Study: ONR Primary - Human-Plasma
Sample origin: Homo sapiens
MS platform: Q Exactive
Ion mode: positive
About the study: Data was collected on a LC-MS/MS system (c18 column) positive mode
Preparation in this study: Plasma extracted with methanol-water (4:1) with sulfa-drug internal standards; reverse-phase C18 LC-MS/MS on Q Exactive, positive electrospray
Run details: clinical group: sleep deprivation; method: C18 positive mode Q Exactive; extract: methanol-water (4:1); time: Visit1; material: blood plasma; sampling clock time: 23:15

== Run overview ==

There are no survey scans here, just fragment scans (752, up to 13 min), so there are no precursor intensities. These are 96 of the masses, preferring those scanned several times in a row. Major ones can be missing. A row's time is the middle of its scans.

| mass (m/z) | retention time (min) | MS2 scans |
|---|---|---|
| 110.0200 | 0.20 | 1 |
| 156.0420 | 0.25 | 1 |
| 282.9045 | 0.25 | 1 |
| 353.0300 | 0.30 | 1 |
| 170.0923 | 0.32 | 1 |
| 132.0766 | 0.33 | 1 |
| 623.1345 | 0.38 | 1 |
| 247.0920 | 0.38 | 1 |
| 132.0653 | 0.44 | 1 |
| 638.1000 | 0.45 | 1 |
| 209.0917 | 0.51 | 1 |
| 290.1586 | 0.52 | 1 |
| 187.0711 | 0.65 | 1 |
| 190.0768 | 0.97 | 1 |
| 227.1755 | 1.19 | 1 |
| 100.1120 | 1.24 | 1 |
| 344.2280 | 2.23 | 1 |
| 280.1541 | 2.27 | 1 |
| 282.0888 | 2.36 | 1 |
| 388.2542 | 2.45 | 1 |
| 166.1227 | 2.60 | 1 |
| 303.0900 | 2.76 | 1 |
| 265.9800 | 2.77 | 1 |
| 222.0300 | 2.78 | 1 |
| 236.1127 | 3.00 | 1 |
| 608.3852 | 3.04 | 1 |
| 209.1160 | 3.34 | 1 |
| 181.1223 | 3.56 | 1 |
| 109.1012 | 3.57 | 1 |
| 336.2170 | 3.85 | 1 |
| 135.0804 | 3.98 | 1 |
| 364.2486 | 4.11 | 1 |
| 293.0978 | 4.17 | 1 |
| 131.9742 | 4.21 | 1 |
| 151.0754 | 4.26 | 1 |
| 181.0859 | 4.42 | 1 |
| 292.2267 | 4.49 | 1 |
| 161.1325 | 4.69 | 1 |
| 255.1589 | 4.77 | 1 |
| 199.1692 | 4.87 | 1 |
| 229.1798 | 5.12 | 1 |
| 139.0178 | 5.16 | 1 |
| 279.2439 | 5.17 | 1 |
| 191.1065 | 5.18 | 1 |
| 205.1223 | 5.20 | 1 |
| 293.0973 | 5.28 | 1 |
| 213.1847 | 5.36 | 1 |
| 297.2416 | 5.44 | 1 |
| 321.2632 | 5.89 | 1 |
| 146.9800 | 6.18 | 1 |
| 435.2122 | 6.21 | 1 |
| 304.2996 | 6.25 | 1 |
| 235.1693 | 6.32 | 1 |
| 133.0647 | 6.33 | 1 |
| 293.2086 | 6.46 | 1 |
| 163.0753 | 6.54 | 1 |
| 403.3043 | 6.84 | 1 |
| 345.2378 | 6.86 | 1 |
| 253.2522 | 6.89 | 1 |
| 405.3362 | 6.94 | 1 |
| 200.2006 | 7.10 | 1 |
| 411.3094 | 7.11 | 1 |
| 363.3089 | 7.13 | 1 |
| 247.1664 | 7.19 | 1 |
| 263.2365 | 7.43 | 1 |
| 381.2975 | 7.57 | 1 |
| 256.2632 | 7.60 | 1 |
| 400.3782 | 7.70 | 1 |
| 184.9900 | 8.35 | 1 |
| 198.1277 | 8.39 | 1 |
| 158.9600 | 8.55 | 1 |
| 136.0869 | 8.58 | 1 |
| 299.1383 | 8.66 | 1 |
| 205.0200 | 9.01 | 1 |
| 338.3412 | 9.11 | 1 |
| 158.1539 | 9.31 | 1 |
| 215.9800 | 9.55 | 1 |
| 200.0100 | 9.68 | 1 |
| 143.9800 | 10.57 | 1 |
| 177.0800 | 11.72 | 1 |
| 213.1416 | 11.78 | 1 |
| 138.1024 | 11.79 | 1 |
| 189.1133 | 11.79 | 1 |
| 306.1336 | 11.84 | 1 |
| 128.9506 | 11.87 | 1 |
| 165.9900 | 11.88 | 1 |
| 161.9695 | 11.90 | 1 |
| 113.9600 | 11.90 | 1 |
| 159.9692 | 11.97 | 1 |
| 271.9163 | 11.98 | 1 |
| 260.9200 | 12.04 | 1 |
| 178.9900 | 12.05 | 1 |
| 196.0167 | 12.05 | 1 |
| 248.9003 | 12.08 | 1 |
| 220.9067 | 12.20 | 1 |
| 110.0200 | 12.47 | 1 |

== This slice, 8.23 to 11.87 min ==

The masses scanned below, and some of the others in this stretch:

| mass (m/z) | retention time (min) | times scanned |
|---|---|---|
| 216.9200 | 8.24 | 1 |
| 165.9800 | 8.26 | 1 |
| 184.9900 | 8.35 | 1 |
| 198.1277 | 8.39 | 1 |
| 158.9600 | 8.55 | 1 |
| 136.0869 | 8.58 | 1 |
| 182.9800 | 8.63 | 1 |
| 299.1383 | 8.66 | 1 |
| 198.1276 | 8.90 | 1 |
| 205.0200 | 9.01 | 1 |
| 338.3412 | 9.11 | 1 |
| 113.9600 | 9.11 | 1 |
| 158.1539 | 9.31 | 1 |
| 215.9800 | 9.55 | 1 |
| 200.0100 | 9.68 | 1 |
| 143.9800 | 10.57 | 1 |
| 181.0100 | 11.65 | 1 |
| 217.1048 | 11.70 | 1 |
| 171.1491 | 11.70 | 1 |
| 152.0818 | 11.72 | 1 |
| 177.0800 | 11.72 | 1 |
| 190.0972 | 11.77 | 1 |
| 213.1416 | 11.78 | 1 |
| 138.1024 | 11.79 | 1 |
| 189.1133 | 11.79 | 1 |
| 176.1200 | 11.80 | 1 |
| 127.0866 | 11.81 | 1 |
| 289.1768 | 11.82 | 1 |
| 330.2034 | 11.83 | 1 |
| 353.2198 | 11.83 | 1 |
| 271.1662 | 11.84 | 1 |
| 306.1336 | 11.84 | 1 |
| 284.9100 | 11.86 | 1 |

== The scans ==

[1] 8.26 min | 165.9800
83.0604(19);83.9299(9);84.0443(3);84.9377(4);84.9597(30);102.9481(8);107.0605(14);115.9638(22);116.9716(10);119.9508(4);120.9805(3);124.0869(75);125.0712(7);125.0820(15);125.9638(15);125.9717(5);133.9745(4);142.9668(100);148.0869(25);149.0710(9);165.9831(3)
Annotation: Reads as inorganic or metal-containing ion. This scan alone may not settle the call.

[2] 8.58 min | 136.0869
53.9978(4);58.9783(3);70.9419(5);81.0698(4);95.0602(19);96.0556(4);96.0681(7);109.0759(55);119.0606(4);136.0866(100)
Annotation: The ion is C7H10N3+.
Peaks: m/z 81.0698 C6H9+ loss of CHN3 | m/z 95.0602 C5H7N2+ loss of C2H3N | m/z 96.0556 C4H6N3+ loss of C3H4 | m/z 109.0759 C6H9N2+ loss of HCN | m/z 119.0606 C7H7N2+ loss of NH3 | m/z 136.0866 C7H10N3+ precursor

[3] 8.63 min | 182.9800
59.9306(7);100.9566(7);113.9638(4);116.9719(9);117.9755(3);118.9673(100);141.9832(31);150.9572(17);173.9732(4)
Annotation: Reads as inorganic or metal-containing ion.

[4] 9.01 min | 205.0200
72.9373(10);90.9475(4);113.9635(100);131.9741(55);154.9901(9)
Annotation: Reads as inorganic or metal-containing ion.

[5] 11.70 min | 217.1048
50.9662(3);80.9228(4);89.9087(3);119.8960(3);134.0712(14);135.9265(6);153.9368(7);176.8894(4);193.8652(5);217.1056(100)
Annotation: Reads as inorganic or metal-containing ion. This scan alone may not settle the call.

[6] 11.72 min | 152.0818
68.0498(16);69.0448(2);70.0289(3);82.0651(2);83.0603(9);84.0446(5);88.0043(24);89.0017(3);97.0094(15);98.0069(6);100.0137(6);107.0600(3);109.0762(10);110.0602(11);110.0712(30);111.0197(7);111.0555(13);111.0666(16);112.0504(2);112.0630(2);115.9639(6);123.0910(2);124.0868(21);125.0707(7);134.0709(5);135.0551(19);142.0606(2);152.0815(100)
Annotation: The ion is C7H10N3O+.
Peaks: m/z 68.0498 C4H6N+ loss of C3H4N2O | m/z 69.0448 C3H5N2+ loss of C4H5NO | m/z 70.0289 C3H4NO+ loss of C4H6N2 | m/z 82.0651 C5H8N+ loss of C2H2N2O | m/z 83.0603 C4H7N2+ loss of C3H3NO | m/z 84.0446 C4H6NO+ loss of C3H4N2 | m/z 107.0600 C6H7N2+ loss of CH3NO | m/z 109.0762 C6H9N2+ loss of HNCO | m/z 110.0602 C6H8NO+ loss of CH2N2 | m/z 110.0712 C5H8N3+ loss of C2H2O | m/z 111.0555 C5H7N2O+ loss of C2H3N | m/z 112.0504 C4H6N3O+ loss of C3H4 | m/z 124.0868 C6H10N3+ loss of CO | m/z 125.0707 C6H9N2O+ loss of HCN | m/z 134.0709 C7H8N3+ loss of H2O | m/z 135.0551 C7H7N2O+ loss of NH3 | m/z 152.0815 C7H10N3O+ precursor

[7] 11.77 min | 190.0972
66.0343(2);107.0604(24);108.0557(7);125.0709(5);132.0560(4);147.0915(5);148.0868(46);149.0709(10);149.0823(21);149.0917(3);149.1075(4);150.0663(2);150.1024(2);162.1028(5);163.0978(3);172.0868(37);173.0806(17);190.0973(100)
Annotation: Ion C10H12N3O+, likely [M+H]+ of C10H11N3O; structure open.
Candidates for C10H11N3O [M+H]+, with the chance of each: 0.10 Cc1cc(C)n2c(=O)cc(C)nc2n1 (in silico) | 0.90 none of these
Peaks: m/z 66.0343 C4H4N+ | m/z 107.0604 C6H7N2+ loss of C4H5NO | m/z 108.0557 C5H6N3+ loss of C5H6O | m/z 125.0709 C6H9N2O+ loss of C4H3N | m/z 132.0560 C7H6N3+ loss of C3H6O | m/z 147.0915 C9H11N2+ loss of HNCO | m/z 148.0868 C8H10N3+ loss of C2H2O | m/z 149.0709 C8H9N2O+ loss of C2H3N | m/z 162.1028 C9H12N3+ loss of CO | m/z 172.0868 C10H10N3+ loss of H2O | m/z 190.0973 C10H12N3O+ precursor

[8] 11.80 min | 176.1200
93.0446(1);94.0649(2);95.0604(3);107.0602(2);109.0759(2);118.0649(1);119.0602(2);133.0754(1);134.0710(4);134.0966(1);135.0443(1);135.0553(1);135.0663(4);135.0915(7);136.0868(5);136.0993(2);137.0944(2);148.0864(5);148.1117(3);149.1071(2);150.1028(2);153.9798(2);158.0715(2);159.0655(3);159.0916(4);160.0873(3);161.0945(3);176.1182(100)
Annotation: The ion is C10H14N3+.
Peaks: m/z 93.0446 C5H5N2+ loss of C5H9N | m/z 94.0649 C6H8N+ loss of C4H6N2 | m/z 95.0604 C5H7N2+ loss of C5H7N | m/z 107.0602 C6H7N2+ loss of C4H7N | m/z 109.0759 C6H9N2+ loss of C4H5N | m/z 118.0649 C8H8N+ loss of C2H6N2 | m/z 119.0602 C7H7N2+ loss of C3H7N | m/z 133.0754 C8H9N2+ loss of C2H5N | m/z 134.0710 C7H8N3+ loss of C3H6 | m/z 134.0966 C9H12N+ loss of CH2N2 | m/z 135.0915 C8H11N2+ loss of C2H3N | m/z 136.0868 C7H10N3+ loss of C3H4 | m/z 136.0993 C8H12N2+• | m/z 137.0944 C7H11N3+• | m/z 148.0864 C8H10N3+ loss of C2H4 | m/z 149.1071 C9H13N2+ loss of HCN | m/z 150.1028 C8H12N3+ loss of C2H2 | m/z 159.0916 C10H11N2+ loss of NH3 | m/z 160.0873 C9H10N3+ loss of CH4 | m/z 161.0945 C9H11N3+• | m/z 176.1182 C10H14N3+ precursor

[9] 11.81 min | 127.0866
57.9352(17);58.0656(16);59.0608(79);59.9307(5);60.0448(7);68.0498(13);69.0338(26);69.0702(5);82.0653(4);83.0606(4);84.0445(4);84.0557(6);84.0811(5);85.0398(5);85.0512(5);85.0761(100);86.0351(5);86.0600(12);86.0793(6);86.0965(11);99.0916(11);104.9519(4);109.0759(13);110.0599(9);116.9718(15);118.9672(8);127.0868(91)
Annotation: Ion C6H11N2O+, likely [M+H]+ of C6H10N2O; structure open.
Candidates for C6H10N2O [M+H]+, with the chance of each: 0.45 2,4-dimethyl-4,5-dihydro-1H-pyrimidin-6-one, CC1=NC(C)CC(=O)N1 | 0.06 2-methyl-1,4,5,6-tetrahydro-1,3-diazepin-7-one, CC1=NCCCC(=O)N1 | 0.49 none of these
Peaks: m/z 58.0656 C3H8N+ loss of C3H3NO | m/z 59.0608 C2H7N2+ loss of C4H4O | m/z 60.0448 C2H6NO+ loss of C4H5N | m/z 68.0498 C4H6N+ loss of C2H5NO | m/z 69.0338 C4H5O+ loss of C2H6N2 | m/z 69.0702 C5H9+ loss of CH2N2O | m/z 82.0653 C5H8N+ loss of CH3NO | m/z 84.0811 C5H10N+ loss of HNCO | m/z 85.0398 C3H5N2O+ loss of C3H6 | m/z 85.0761 C4H9N2+ loss of C2H2O | m/z 86.0600 C4H8NO+ loss of C2H3N | m/z 99.0916 C5H11N2+ loss of CO | m/z 109.0759 C6H9N2+ loss of H2O | m/z 110.0599 C6H8NO+ loss of NH3 | m/z 127.0868 C6H11N2O+ precursor

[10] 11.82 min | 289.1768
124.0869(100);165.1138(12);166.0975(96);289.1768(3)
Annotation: Ion C14H21N6O+, likely [M+H]+ of C14H20N6O; structure open.
Peaks: m/z 124.0869 C6H10N3+ | m/z 165.1138 C8H13N4+ | m/z 166.0975 C8H12N3O+ | m/z 289.1768 C14H21N6O+ precursor

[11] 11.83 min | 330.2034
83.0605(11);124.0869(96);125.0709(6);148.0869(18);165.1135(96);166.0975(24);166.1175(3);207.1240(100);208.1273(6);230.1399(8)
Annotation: The ion is C16H24N7O+. This ion alone may not settle the call.
Peaks: m/z 83.0605 C4H7N2+ | m/z 124.0869 C6H10N3+ | m/z 125.0709 C6H9N2O+ | m/z 148.0869 C8H10N3+ | m/z 165.1135 C8H13N4+ | m/z 166.0975 C8H12N3O+ | m/z 207.1240 C10H15N4O+ | m/z 230.1399 C12H16N5+

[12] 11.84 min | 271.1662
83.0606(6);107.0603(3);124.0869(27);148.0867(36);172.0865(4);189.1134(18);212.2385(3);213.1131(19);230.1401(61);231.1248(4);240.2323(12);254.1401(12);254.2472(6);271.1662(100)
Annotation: The ion is C14H19N6+. This ion alone may not settle the call.
Peaks: m/z 83.0606 C4H7N2+ | m/z 107.0603 C6H7N2+ | m/z 124.0869 C6H10N3+ | m/z 148.0867 C8H10N3+ | m/z 172.0865 C10H10N3+ loss of C4H9N3 | m/z 189.1134 C10H13N4+ loss of C4H6N2 | m/z 213.1131 C12H13N4+ loss of C2H6N2 | m/z 230.1401 C12H16N5+ loss of C2H3N | m/z 254.1401 C14H16N5+ loss of NH3 | m/z 271.1662 C14H19N6+ precursor

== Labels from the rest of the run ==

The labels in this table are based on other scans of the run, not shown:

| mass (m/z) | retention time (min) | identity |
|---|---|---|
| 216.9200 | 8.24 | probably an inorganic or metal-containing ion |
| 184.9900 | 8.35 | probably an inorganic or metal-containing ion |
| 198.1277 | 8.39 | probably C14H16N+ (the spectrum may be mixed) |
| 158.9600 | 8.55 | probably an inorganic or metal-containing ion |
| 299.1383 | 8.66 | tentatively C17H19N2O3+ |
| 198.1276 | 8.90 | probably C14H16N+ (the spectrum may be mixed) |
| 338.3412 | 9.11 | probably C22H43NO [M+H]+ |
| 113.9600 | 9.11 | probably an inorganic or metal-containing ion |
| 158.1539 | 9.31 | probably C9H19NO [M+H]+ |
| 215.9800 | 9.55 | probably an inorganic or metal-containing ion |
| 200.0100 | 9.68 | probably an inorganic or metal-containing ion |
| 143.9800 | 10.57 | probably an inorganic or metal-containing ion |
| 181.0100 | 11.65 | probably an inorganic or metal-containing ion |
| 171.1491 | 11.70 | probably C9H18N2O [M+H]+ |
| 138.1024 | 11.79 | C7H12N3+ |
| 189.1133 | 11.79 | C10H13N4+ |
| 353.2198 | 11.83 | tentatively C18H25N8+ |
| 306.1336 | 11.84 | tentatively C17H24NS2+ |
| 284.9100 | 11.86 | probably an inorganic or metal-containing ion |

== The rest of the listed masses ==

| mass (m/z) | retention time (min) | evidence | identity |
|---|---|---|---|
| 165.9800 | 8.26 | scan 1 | probably an inorganic or metal-containing ion |
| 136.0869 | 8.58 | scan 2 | C7H10N3+ |
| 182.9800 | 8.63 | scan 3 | probably an inorganic or metal-containing ion |
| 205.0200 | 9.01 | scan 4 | probably an inorganic or metal-containing ion |
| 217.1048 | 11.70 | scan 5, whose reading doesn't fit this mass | unlabelled |
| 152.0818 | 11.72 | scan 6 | C7H10N3O+ |
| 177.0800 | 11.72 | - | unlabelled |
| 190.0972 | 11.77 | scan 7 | probably C10H11N3O [M+H]+ |
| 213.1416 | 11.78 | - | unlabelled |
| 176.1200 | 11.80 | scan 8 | C10H14N3+ |
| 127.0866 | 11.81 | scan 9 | probably C6H10N2O [M+H]+ |
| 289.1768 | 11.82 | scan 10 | probably C14H20N6O [M+H]+ |
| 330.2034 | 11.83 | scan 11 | probably C16H24N7O+ |
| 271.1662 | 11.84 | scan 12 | probably C14H19N6+ |